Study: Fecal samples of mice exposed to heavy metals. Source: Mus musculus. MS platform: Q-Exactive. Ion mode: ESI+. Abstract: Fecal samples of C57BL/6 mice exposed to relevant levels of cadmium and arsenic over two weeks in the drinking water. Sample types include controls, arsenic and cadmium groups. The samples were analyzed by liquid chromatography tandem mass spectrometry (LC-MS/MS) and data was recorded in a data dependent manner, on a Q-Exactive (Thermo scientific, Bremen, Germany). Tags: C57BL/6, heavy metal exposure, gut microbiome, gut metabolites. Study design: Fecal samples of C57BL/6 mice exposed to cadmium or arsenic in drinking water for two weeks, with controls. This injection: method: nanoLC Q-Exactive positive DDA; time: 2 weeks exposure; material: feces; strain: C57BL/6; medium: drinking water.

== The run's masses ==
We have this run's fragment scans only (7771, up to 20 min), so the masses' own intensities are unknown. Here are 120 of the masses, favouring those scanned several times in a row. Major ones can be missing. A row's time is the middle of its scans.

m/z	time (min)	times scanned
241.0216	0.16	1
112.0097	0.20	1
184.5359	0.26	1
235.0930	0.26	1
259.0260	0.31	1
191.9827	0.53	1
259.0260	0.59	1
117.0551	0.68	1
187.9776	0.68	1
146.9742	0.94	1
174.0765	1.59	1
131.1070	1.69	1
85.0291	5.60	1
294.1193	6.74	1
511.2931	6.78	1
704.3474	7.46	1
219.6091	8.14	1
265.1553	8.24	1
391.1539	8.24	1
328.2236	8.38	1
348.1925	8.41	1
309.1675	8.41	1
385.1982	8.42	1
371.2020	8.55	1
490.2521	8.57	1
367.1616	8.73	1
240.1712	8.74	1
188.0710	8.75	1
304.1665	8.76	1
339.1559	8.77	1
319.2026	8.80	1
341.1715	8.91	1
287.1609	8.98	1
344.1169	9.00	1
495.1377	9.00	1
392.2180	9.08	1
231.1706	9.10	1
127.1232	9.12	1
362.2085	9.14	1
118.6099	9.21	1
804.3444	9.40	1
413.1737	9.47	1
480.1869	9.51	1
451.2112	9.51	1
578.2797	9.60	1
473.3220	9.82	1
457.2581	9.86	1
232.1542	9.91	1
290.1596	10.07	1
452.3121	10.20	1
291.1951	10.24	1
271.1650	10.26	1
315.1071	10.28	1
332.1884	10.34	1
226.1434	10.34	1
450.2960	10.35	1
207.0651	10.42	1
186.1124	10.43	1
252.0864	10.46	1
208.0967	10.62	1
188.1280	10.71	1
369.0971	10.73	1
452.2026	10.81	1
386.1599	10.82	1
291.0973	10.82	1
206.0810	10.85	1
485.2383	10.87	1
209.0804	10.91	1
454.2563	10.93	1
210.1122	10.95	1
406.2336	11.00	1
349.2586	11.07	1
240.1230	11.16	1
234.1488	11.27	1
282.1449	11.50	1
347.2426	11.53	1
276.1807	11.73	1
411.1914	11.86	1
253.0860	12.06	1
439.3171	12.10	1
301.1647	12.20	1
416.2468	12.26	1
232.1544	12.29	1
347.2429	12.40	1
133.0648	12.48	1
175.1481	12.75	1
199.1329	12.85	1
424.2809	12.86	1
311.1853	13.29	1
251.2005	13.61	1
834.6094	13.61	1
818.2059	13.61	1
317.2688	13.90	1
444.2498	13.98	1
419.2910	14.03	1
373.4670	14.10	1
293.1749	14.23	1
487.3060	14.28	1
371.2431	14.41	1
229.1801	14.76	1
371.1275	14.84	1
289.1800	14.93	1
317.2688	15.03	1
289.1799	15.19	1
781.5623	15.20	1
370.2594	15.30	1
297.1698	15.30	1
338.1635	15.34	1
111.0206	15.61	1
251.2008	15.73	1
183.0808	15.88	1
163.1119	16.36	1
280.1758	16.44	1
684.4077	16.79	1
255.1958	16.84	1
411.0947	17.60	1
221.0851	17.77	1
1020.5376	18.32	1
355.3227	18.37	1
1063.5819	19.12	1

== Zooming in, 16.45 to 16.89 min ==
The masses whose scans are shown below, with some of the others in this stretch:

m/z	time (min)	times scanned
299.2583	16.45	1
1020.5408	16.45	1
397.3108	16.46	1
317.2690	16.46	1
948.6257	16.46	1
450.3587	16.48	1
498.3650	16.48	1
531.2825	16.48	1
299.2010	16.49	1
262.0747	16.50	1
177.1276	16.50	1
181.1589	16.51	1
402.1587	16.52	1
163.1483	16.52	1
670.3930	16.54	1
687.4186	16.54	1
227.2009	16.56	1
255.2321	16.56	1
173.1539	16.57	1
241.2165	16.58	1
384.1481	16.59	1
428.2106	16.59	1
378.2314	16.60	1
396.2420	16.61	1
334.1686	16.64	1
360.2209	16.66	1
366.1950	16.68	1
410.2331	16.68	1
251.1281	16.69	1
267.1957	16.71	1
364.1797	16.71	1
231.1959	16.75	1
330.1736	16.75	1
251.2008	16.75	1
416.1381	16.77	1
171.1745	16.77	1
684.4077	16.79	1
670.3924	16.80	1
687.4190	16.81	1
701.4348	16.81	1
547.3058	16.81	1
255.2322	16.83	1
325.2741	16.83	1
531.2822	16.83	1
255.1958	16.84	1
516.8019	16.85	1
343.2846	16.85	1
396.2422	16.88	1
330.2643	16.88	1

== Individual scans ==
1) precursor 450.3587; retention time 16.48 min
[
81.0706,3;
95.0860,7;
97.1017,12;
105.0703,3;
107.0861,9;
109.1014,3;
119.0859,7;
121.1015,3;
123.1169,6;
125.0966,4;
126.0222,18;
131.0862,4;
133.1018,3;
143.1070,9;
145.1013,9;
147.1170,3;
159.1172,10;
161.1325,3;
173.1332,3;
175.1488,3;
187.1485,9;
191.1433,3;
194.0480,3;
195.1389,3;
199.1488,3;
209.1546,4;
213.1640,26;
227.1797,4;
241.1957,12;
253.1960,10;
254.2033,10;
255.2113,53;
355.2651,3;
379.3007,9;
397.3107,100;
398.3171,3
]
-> C27H48NO4+; most likely C27H44O4 as [M+NH4]+. No structure assigned. Estimated probability 0.71. Likely class: Steroids and steroid derivatives.
Possible structures for C27H44O4 [M+NH4]+ (probability): 3beta,7alpha-Dihydroxy-5-cholestenoate, CC(CCCC(C)C1CCC2C3C(O)C=C4CC(O)CCC4(C)C3CCC12C)C(=O)O 0.11; not listed 0.89
Annotated peaks: 95.0860 = C7H11+; 97.1017 = C7H13+; 107.0861 = C8H11+; 119.0859 = C9H11+; 123.1169 = C9H15+; 125.0966 = C8H13O+; 131.0862 = C10H11+; 143.1070 = C8H15O2+; 145.1013 = C11H13+; 159.1172 = C12H15+; 187.1485 = C14H19+; 213.1640 = C16H21+; 241.1957 = C18H25+; 379.3007 = C27H39O+; 397.3107 = C27H41O2+ loss of 2 H2O + NH3

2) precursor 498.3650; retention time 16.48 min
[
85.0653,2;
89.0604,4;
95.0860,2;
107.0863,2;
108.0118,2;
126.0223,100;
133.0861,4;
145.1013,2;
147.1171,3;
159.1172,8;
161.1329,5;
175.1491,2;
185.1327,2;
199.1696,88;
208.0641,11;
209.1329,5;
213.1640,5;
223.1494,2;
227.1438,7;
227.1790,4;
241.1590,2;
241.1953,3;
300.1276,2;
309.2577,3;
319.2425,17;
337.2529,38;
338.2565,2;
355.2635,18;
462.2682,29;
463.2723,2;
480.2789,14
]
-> Best ion formula, uncertain: C24H52NO9+. This scan alone may not settle the call. Some main peaks are unassigned, so the spectrum may be mixed.

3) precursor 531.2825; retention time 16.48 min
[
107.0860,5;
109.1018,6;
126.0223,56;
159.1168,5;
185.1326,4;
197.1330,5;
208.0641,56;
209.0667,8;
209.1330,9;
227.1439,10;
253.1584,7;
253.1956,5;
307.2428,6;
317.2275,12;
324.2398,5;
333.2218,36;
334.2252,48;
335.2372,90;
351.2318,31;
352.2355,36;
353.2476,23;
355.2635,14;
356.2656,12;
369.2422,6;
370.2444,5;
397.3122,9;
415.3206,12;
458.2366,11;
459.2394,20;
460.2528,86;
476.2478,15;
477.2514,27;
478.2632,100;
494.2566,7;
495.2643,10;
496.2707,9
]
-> C26H44NO8S+; most likely C26H43NO8S as [M+H]+. No structure assigned. Estimated probability 0.82. Likely class: Steroids and steroid derivatives. What was isolated is the M+1 isotope of that ion.

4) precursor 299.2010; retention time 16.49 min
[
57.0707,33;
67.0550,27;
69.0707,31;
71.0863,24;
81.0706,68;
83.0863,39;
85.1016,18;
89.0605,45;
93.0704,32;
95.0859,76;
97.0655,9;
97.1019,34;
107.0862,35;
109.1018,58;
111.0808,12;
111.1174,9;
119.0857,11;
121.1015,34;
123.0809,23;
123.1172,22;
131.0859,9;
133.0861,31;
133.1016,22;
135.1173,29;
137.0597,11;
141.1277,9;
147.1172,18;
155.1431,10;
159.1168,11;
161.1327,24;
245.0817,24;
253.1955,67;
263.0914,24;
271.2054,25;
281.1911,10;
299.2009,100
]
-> Ion formula C20H27O2+; adduct and structure open. Estimated probability 1.00.
Annotated peaks: 57.0707 = C4H9+; 67.0550 = C5H7+; 69.0707 = C5H9+; 71.0863 = C5H11+; 81.0706 = C6H9+; 83.0863 = C6H11+; 85.1016 = C6H13+; 93.0704 = C7H9+; 95.0859 = C7H11+; 97.0655 = C6H9O+; 97.1019 = C7H13+; 107.0862 = C8H11+; 109.1018 = C8H13+; 111.0808 = C7H11O+; 111.1174 = C8H15+; 119.0857 = C9H11+; 121.1015 = C9H13+; 123.0809 = C8H11O+; 123.1172 = C9H15+; 131.0859 = C10H11+; 133.1016 = C10H13+; 135.1173 = C10H15+; 137.0597 = C8H9O2+; 141.1277 = C9H17O+; 147.1172 = C11H15+; 155.1431 = C10H19O+; 159.1168 = C12H15+; 161.1327 = C12H17+; 253.1955 = C19H25+ loss of CH2O2; 271.2054 = C19H27O+ loss of CO; 281.1911 = C20H25O+ loss of H2O; 299.2009 = C20H27O2+ precursor

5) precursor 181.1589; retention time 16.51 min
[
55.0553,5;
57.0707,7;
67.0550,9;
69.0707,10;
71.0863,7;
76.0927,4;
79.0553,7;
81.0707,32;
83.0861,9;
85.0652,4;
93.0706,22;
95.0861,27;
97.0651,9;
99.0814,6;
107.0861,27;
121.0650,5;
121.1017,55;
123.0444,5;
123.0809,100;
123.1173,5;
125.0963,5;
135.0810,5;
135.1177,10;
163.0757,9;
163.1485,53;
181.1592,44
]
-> Ion formula C12H21O+; adduct and structure open. Estimated probability 1.00.
Annotated peaks: 55.0553 = C4H7+; 57.0707 = C4H9+; 67.0550 = C5H7+; 69.0707 = C5H9+; 71.0863 = C5H11+; 79.0553 = C6H7+; 81.0707 = C6H9+; 83.0861 = C6H11+ loss of C6H10O; 93.0706 = C7H9+ loss of C5H12O; 95.0861 = C7H11+ loss of C5H10O; 97.0651 = C6H9O+ loss of C6H12; 99.0814 = C6H11O+ loss of C6H10; 107.0861 = C8H11+ loss of C4H10O; 121.1017 = C9H13+ loss of C3H8O; 123.0809 = C8H11O+ loss of C4H10; 123.1173 = C9H15+ loss of C3H6O; 125.0963 = C8H13O+ loss of C4H8; 135.1177 = C10H15+ loss of C2H6O; 163.1485 = C12H19+ loss of H2O; 181.1592 = C12H21O+ precursor

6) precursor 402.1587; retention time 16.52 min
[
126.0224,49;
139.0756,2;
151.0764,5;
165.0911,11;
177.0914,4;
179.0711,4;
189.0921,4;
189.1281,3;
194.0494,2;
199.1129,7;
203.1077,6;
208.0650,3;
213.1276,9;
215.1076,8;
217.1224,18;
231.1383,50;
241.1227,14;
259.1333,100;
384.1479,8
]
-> C18H28NO7S+; most likely C18H27NO7S as [M+H]+. No structure assigned. Estimated probability 0.93.
Annotated peaks: 126.0224 = C2H8NO3S+; 151.0764 = C9H11O2+; 165.0911 = C10H13O2+; 189.0921 = C12H13O2+; 199.1129 = C14H15O+; 203.1077 = C13H15O2+; 213.1276 = C15H17O+; 215.1076 = C14H15O2+; 217.1224 = C14H17O2+; 231.1383 = C15H19O2+; 241.1227 = C16H17O2+; 259.1333 = C16H19O3+; 384.1479 = C18H26NO6S+ loss of H2O

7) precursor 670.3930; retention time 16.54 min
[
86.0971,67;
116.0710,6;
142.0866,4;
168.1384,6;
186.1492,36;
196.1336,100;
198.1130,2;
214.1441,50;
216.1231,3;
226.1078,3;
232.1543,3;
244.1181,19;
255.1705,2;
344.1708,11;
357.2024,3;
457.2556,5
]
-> C33H56N3O11+; most likely C33H55N3O11 as [M+H]+. No structure assigned. Estimated probability 0.93. Likely class: Peptidomimetics.
Possible structures for C33H55N3O11 [M+H]+ (probability): CC(C)C1OC(=O)C(C(C)C)N(C)C(=O)C(C(C)C)OC(=O)C(C(C)C(=O)O)N(C)C(=O)C(C(C)C)OC(=O)C(C(C)C)N(C)C1=O (in silico) 0.18; not listed 0.82
Annotated peaks: 86.0971 = C5H12N+; 116.0710 = C5H10NO2+; 142.0866 = C7H12NO2+; 168.1384 = C10H18NO+; 186.1492 = C10H20NO2+; 196.1336 = C11H18NO2+; 214.1441 = C11H20NO3+; 244.1181 = C11H18NO5+; 344.1708 = C16H26NO7+; 457.2556 = C22H37N2O8+

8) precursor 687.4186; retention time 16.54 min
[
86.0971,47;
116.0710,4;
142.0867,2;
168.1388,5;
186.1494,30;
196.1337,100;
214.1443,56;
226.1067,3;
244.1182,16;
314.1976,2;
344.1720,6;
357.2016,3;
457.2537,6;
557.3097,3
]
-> Appears at about the same time as scan 7, and the two masses fit one molecule, C33H55N3O11, as [M+H]+ there and [M+NH4]+ here. So this ion is probably C33H59N4O11+.
Possible structures for C33H55N3O11 [M+NH4]+ (probability): CC(C)C1OC(=O)C(C(C)C)N(C)C(=O)C(C(C)C)OC(=O)C(C(C)C(=O)O)N(C)C(=O)C(C(C)C)OC(=O)C(C(C)C)N(C)C1=O (in silico) 0.20; CC(C)C1OC(=O)C(C(C)C)N(C)C(=O)C(C(C)C)OC(=O)C(C(C)C)N(C)C(=O)C(C(C)C(=O)O)OC(=O)C(C(C)C)N(C)C1=O (in silico) 0.03; not listed 0.77
Annotated peaks: 86.0971 = C5H12N+; 168.1388 = C10H18NO+; 186.1494 = C10H20NO2+; 196.1337 = C11H18NO2+; 214.1443 = C11H20NO3+; 244.1182 = C11H18NO5+; 344.1720 = C16H26NO7+

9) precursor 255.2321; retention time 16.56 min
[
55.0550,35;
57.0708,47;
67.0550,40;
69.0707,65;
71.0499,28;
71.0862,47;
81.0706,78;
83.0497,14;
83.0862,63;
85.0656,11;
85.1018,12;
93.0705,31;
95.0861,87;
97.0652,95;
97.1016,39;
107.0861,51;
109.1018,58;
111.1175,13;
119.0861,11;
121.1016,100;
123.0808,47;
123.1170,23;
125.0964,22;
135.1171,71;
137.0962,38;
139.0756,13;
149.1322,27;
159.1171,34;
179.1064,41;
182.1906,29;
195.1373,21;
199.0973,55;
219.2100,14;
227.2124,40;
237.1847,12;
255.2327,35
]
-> Ion formula C16H31O2+; adduct and structure open. Estimated probability 1.00.
Annotated peaks: 55.0550 = C4H7+; 57.0708 = C4H9+; 67.0550 = C5H7+; 69.0707 = C5H9+; 71.0499 = C4H7O+; 71.0862 = C5H11+; 81.0706 = C6H9+; 83.0497 = C5H7O+; 83.0862 = C6H11+; 85.0656 = C5H9O+; 85.1018 = C6H13+; 93.0705 = C7H9+; 95.0861 = C7H11+; 97.0652 = C6H9O+; 97.1016 = C7H13+; 107.0861 = C8H11+; 109.1018 = C8H13+; 111.1175 = C8H15+; 119.0861 = C9H11+; 121.1016 = C9H13+; 123.0808 = C8H11O+; 123.1170 = C9H15+; 125.0964 = C8H13O+; 135.1171 = C10H15+; 137.0962 = C9H13O+; 255.2327 = C16H31O2+ precursor

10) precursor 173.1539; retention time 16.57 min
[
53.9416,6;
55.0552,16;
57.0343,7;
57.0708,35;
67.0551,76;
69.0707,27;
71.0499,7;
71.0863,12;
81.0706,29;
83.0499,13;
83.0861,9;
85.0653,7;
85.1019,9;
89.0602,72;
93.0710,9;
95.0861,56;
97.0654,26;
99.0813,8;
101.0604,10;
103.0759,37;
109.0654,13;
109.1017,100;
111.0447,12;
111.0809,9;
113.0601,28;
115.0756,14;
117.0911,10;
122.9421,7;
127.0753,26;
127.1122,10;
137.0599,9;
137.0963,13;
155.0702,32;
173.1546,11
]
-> C10H21O2+; most likely C10H20O2 as [M+H]+. No structure assigned. Estimated probability 0.98.
Annotated peaks: 55.0552 = C4H7+; 57.0343 = C3H5O+; 57.0708 = C4H9+; 67.0551 = C5H7+; 69.0707 = C5H9+; 71.0499 = C4H7O+; 71.0863 = C5H11+; 81.0706 = C6H9+; 83.0499 = C5H7O+; 83.0861 = C6H11+ loss of C4H10O2; 85.0653 = C5H9O+ loss of C5H12O; 85.1019 = C6H13+ loss of C4H8O2; 93.0710 = C7H9+; 95.0861 = C7H11+; 99.0813 = C6H11O+ loss of C4H10O; 101.0604 = C5H9O2+ loss of C5H12; 103.0759 = C5H11O2+ loss of C5H10; 109.1017 = C8H13+; 111.0809 = C7H11O+; 115.0756 = C6H11O2+ loss of C4H10; 117.0911 = C6H13O2+ loss of C4H8; 127.1122 = C8H15O+ loss of C2H6O; 173.1546 = C10H21O2+ precursor

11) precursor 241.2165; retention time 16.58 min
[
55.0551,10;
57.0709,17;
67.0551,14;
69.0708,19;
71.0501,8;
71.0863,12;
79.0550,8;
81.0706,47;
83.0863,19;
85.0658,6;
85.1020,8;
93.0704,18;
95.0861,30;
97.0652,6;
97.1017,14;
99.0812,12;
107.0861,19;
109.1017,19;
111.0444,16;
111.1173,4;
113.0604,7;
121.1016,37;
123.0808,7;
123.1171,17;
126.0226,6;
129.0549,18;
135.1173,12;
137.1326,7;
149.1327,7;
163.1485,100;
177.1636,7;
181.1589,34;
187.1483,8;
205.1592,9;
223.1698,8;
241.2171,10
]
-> Ion formula C15H29O2+; adduct and structure open. Estimated probability 1.00. Likely class: Fatty Acyls.
Annotated peaks: 55.0551 = C4H7+; 57.0709 = C4H9+; 67.0551 = C5H7+; 69.0708 = C5H9+; 71.0501 = C4H7O+; 71.0863 = C5H11+; 79.0550 = C6H7+; 81.0706 = C6H9+; 83.0863 = C6H11+; 85.0658 = C5H9O+; 85.1020 = C6H13+; 93.0704 = C7H9+; 95.0861 = C7H11+; 97.0652 = C6H9O+; 97.1017 = C7H13+; 99.0812 = C6H11O+; 107.0861 = C8H11+; 109.1017 = C8H13+; 113.0604 = C6H9O2+; 121.1016 = C9H13+; 123.0808 = C8H11O+; 123.1171 = C9H15+; 137.1326 = C10H17+; 163.1485 = C12H19+; 177.1636 = C13H21+; 181.1589 = C12H21O+ loss of C3H8O; 241.2171 = C15H29O2+ precursor

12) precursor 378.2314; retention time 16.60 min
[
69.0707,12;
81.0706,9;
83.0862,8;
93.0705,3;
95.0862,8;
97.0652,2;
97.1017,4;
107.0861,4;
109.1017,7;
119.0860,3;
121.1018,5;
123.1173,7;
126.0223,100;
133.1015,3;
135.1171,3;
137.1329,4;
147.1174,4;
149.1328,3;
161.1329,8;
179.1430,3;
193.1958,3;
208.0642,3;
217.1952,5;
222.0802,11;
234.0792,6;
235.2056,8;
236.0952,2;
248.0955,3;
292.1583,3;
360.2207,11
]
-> A weak lead: FA 16:1;O amide of taurine, C18H35NO5S, [M+H]+. Estimated probability 0.67.
Annotated peaks: 69.0707 = C5H9+; 81.0706 = C6H9+; 83.0862 = C6H11+; 95.0862 = C7H11+; 109.1017 = C8H13+; 121.1018 = C9H13+; 123.1173 = C9H15+; 126.0223 = C2H8NO3S+; 161.1329 = C12H17+; 217.1952 = C16H25+; 222.0802 = C8H16NO4S+; 234.0792 = C9H16NO4S+; 235.2056 = C16H27O+; 360.2207 = C18H34NO4S+ loss of H2O

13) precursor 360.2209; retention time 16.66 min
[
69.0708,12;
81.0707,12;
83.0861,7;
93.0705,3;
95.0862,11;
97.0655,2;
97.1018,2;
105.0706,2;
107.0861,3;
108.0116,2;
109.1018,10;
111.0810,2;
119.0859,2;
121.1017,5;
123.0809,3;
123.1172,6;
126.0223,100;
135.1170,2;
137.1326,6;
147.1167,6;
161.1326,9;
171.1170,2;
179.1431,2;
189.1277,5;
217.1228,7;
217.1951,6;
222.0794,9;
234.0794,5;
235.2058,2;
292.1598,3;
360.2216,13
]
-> Comes out with scan 12, and the two masses fit one molecule, C18H35NO5S, as [M+H]+ there and [M+H-H2O]+ here. So this ion is probably C18H34NO4S+.
Annotated peaks: 69.0708 = C5H9+; 81.0707 = C6H9+; 83.0861 = C6H11+; 93.0705 = C7H9+; 95.0862 = C7H11+; 97.0655 = C6H9O+; 97.1018 = C7H13+; 107.0861 = C8H11+; 108.0116 = C2H6NO2S+; 109.1018 = C8H13+; 111.0810 = C7H11O+; 121.1017 = C9H13+; 123.1172 = C9H15+; 126.0223 = C2H8NO3S+; 135.1170 = C10H15+; 137.1326 = C10H17+; 147.1167 = C11H15+; 161.1326 = C12H17+; 179.1431 = C12H19O+; 217.1951 = C16H25+; 235.2058 = C16H27O+; 360.2216 = C18H34NO4S+ precursor

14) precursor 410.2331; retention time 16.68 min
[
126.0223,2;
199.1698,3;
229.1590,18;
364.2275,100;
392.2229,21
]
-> C25H32NO4+; most likely C25H31NO4 as [M+H]+. No structure assigned. Estimated probability 0.91.
Annotated peaks: 229.1590 = C16H21O+; 364.2275 = C24H30NO2+ loss of CH2O2; 392.2229 = C25H30NO3+ loss of H2O

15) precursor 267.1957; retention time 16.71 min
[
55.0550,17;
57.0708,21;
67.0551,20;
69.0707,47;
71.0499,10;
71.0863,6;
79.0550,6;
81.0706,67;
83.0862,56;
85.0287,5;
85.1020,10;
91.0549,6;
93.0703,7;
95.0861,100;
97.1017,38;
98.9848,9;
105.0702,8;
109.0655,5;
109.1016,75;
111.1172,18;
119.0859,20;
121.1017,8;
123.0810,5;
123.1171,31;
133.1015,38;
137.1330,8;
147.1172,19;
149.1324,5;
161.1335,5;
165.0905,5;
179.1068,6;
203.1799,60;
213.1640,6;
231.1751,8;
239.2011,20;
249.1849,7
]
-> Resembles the [M+H]+ spectrum of FA 18:2;O (m/z 297.2424); the precursor differs by -C2H6. Likely C16H26O3, observed as [M+H]+. The scaffold is a hypothesis.
Annotated peaks: 55.0550 = C4H7+; 57.0708 = C4H9+; 67.0551 = C5H7+; 69.0707 = C5H9+; 71.0499 = C4H7O+; 71.0863 = C5H11+; 79.0550 = C6H7+; 81.0706 = C6H9+; 83.0862 = C6H11+; 85.1020 = C6H13+; 91.0549 = C7H7+; 93.0703 = C7H9+; 95.0861 = C7H11+; 97.1017 = C7H13+; 105.0702 = C8H9+; 109.0655 = C7H9O+; 109.1016 = C8H13+; 111.1172 = C8H15+; 119.0859 = C9H11+; 121.1017 = C9H13+; 123.0810 = C8H11O+; 123.1171 = C9H15+; 133.1015 = C10H13+; 137.1330 = C10H17+; 147.1172 = C11H15+; 149.1324 = C11H17+; 161.1335 = C12H17+; 213.1640 = C16H21+ loss of 3 H2O; 231.1751 = C16H23O+ loss of 2 H2O; 249.1849 = C16H25O2+ loss of H2O

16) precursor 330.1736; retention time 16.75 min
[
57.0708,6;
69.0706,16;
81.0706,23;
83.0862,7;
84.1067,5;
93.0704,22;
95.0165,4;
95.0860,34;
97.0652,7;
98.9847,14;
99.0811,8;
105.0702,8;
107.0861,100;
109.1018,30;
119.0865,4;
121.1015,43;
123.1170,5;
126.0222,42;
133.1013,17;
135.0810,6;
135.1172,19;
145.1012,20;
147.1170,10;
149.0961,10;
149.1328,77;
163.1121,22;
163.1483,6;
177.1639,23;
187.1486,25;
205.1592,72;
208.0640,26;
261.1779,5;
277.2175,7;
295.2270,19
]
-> Formula C16H27NO4S ([M+H]+), rings plus double bonds: 4. No structure assigned.
Annotated peaks: 57.0708 = C4H9+; 69.0706 = C5H9+; 81.0706 = C6H9+; 83.0862 = C6H11+; 93.0704 = C7H9+; 95.0165 = C2H7O2S+; 95.0860 = C7H11+; 97.0652 = C6H9O+; 99.0811 = C6H11O+; 105.0702 = C8H9+; 107.0861 = C8H11+; 109.1018 = C8H13+; 119.0865 = C9H11+; 121.1015 = C9H13+; 123.1170 = C9H15+; 126.0222 = C2H8NO3S+; 133.1013 = C10H13+; 135.0810 = C9H11O+; 135.1172 = C10H15+; 145.1012 = C11H13+; 147.1170 = C11H15+; 149.0961 = C10H13O+; 149.1328 = C11H17+; 163.1121 = C11H15O+; 163.1483 = C12H19+; 177.1639 = C13H21+; 187.1486 = C14H19+; 205.1592 = C14H21O+; 208.0640 = C7H14NO4S+

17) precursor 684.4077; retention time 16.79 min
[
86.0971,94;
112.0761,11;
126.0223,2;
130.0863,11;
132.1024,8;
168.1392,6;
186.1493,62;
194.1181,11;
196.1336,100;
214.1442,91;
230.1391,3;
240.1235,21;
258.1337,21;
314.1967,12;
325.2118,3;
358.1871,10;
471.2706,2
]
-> Ion formula C34H58N3O11+; adduct and structure open. Estimated probability 0.94. Likely class: Peptidomimetics.
Annotated peaks: 86.0971 = C5H12N+; 112.0761 = C6H10NO+; 130.0863 = C6H12NO2+; 132.1024 = C6H14NO2+; 168.1392 = C10H18NO+; 186.1493 = C10H20NO2+; 194.1181 = C11H16NO2+; 196.1336 = C11H18NO2+; 214.1442 = C11H20NO3+; 240.1235 = C12H18NO4+; 258.1337 = C12H20NO5+; 314.1967 = C16H28NO5+; 358.1871 = C17H28NO7+

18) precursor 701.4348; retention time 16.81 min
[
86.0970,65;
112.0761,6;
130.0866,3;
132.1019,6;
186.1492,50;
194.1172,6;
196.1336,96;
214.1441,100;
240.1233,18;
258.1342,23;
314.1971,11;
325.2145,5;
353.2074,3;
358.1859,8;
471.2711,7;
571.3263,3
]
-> C34H61N4O11+; most likely C34H57N3O11 as [M+NH4]+. No structure assigned. Estimated probability 0.95. Likely class: Peptidomimetics.
Possible structures for C34H57N3O11 [M+NH4]+ (probability): CCC(C(=O)O)C1C(=O)OC(C(C)C)C(=O)N(C)C(C(C)C)C(=O)OC(C(C)C)C(=O)N(C)C(C(C)C)C(=O)OC(C(C)C)C(=O)N1C (in silico) 0.06; CC(C)C1OC(=O)C(C(C)C)N(C)C(=O)C(C(C)C)OC(=O)C(C(C)CC(=O)O)N(C)C(=O)C(C(C)C)OC(=O)C(C(C)C)N(C)C1=O (in silico) 0.04; CCC(C(=O)O)C1OC(=O)C(C(C)C)N(C)C(=O)C(C(C)C)OC(=O)C(C(C)C)N(C)C(=O)C(C(C)C)OC(=O)C(C(C)C)N(C)C1=O (in silico) 0.03; not listed 0.87
Annotated peaks: 86.0970 = C5H12N+; 112.0761 = C6H10NO+; 132.1019 = C6H14NO2+; 186.1492 = C10H20NO2+; 196.1336 = C11H18NO2+; 214.1441 = C11H20NO3+; 240.1233 = C12H18NO4+; 258.1342 = C12H20NO5+; 314.1971 = C16H28NO5+; 325.2145 = C17H29N2O4+; 471.2711 = C23H39N2O8+

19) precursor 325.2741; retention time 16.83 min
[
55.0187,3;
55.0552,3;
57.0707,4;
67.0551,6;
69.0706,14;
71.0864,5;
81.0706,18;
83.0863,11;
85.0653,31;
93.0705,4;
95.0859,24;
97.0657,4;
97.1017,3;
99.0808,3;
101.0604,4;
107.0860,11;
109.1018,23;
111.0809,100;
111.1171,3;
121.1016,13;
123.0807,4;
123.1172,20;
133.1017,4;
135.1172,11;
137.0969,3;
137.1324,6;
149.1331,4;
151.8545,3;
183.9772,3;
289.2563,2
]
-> Ion formula C20H37O3+; adduct and structure open. Estimated probability 0.99.
Annotated peaks: 67.0551 = C5H7+; 69.0706 = C5H9+; 71.0864 = C5H11+; 81.0706 = C6H9+; 83.0863 = C6H11+; 85.0653 = C5H9O+; 93.0705 = C7H9+; 95.0859 = C7H11+; 97.0657 = C6H9O+; 107.0860 = C8H11+; 109.1018 = C8H13+; 111.0809 = C7H11O+; 121.1016 = C9H13+; 123.1172 = C9H15+; 133.1017 = C10H13+; 135.1172 = C10H15+; 137.1324 = C10H17+; 149.1331 = C11H17+

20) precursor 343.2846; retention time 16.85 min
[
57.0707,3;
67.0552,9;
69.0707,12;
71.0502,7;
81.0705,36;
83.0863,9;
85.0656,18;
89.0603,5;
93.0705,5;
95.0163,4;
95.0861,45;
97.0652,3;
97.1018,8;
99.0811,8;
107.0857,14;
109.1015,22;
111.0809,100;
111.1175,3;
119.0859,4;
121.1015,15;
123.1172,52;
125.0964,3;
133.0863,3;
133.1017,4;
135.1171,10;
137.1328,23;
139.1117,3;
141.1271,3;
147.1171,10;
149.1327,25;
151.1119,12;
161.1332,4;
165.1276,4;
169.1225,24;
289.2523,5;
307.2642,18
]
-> C20H39O4+; most likely C20H38O4 as [M+H]+. No structure assigned. Estimated probability 0.97.
Annotated peaks: 67.0552 = C5H7+; 69.0707 = C5H9+; 71.0502 = C4H7O+; 81.0705 = C6H9+; 83.0863 = C6H11+; 85.0656 = C5H9O+; 93.0705 = C7H9+; 95.0861 = C7H11+; 97.1018 = C7H13+; 99.0811 = C6H11O+; 107.0857 = C8H11+; 109.1015 = C8H13+; 111.0809 = C7H11O+; 121.1015 = C9H13+; 123.1172 = C9H15+; 135.1171 = C10H15+; 137.1328 = C10H17+; 147.1171 = C11H15+; 149.1327 = C11H17+; 151.1119 = C10H15O+; 165.1276 = C11H17O+; 169.1225 = C10H17O2+; 289.2523 = C20H33O+ loss of 3 H2O; 307.2642 = C20H35O2+ loss of 2 H2O

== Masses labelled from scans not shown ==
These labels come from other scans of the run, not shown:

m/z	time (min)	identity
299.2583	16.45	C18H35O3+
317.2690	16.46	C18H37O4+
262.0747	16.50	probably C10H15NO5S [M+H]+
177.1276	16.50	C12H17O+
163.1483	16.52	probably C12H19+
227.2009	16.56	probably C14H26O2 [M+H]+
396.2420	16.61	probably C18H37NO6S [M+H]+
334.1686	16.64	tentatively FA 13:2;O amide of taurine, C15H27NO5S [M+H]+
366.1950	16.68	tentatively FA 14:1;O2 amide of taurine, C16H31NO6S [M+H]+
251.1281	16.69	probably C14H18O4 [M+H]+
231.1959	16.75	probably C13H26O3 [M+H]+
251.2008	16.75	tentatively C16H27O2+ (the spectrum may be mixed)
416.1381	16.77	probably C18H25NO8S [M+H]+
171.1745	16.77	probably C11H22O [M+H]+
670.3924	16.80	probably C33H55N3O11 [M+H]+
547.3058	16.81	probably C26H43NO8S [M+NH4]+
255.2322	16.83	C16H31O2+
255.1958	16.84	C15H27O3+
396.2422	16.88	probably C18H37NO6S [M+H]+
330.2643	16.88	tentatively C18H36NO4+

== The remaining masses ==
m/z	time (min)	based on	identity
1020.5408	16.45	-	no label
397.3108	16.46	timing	probably [M+H-2H2O]+ of the molecule that gives 450.3587 (C27H44O4)
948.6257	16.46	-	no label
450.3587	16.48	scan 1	probably C27H44O4 [M+NH4]+
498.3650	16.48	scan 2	tentatively C24H52NO9+ (the spectrum may be mixed)
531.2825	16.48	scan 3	perhaps an isotope peak of C26H44NO8S+
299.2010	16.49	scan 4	C20H27O2+
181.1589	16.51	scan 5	C12H21O+
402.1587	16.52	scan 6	probably C18H27NO7S [M+H]+
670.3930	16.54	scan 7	probably C33H55N3O11 [M+H]+
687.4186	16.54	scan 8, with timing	probably [M+NH4]+ of the molecule that gives 670.3930 (C33H55N3O11)
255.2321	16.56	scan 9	C16H31O2+
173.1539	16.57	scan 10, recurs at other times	probably C10H20O2 [M+H]+ (perhaps background, or a peak's tail)
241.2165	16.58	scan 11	C15H29O2+
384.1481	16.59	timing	probably [M+H-H2O]+ of the molecule that gives 402.1587 (C18H27NO7S)
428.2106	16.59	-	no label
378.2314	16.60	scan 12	tentatively FA 16:1;O amide of taurine, C18H35NO5S [M+H]+
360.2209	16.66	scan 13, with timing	probably [M+H-H2O]+ of the molecule that gives 378.2314 (tentatively FA 16:1;O amide of taurine)
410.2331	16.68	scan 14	probably C25H31NO4 [M+H]+
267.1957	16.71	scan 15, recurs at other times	probably C16H26O3 [M+H]+ (perhaps background, or a peak's tail)
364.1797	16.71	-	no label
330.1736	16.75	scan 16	probably C16H27NO4S [M+H]+
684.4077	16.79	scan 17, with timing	probably [M+H]+ of the molecule that gives 701.4348 (C34H57N3O11)
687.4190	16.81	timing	probably [M+NH4]+ of the molecule that gives 670.3924 (C33H55N3O11)
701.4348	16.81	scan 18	probably C34H57N3O11 [M+NH4]+
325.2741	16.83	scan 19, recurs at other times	C20H37O3+ (perhaps background, or a peak's tail)
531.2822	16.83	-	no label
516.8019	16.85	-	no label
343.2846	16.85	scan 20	probably C20H38O4 [M+H]+

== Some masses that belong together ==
- At 16.48 min, 2 masses probably come from one molecule, C27H44O4: 450.3587 [M+NH4]+ and 397.3108 [M+H-2H2O]+.
- At 16.52 min, 2 masses probably come from one molecule, C18H27NO7S: 402.1587 [M+H]+ and 384.1481 [M+H-H2O]+.
- At 16.54 min, 2 masses probably come from one molecule, C33H55N3O11: 670.3930 [M+H]+ and 687.4186 [M+NH4]+.
- At 16.60 min, 2 masses probably come from one molecule, tentatively FA 16:1;O amide of taurine (C18H35NO5S): 378.2314 [M+H]+ and 360.2209 [M+H-H2O]+.
- At 16.80 min, 2 masses probably come from one molecule, C33H55N3O11: 670.3924 [M+H]+ and 687.4190 [M+NH4]+.
- At 16.81 min, 2 masses probably come from one molecule, C34H57N3O11: 701.4348 [M+NH4]+ and 684.4077 [M+H]+.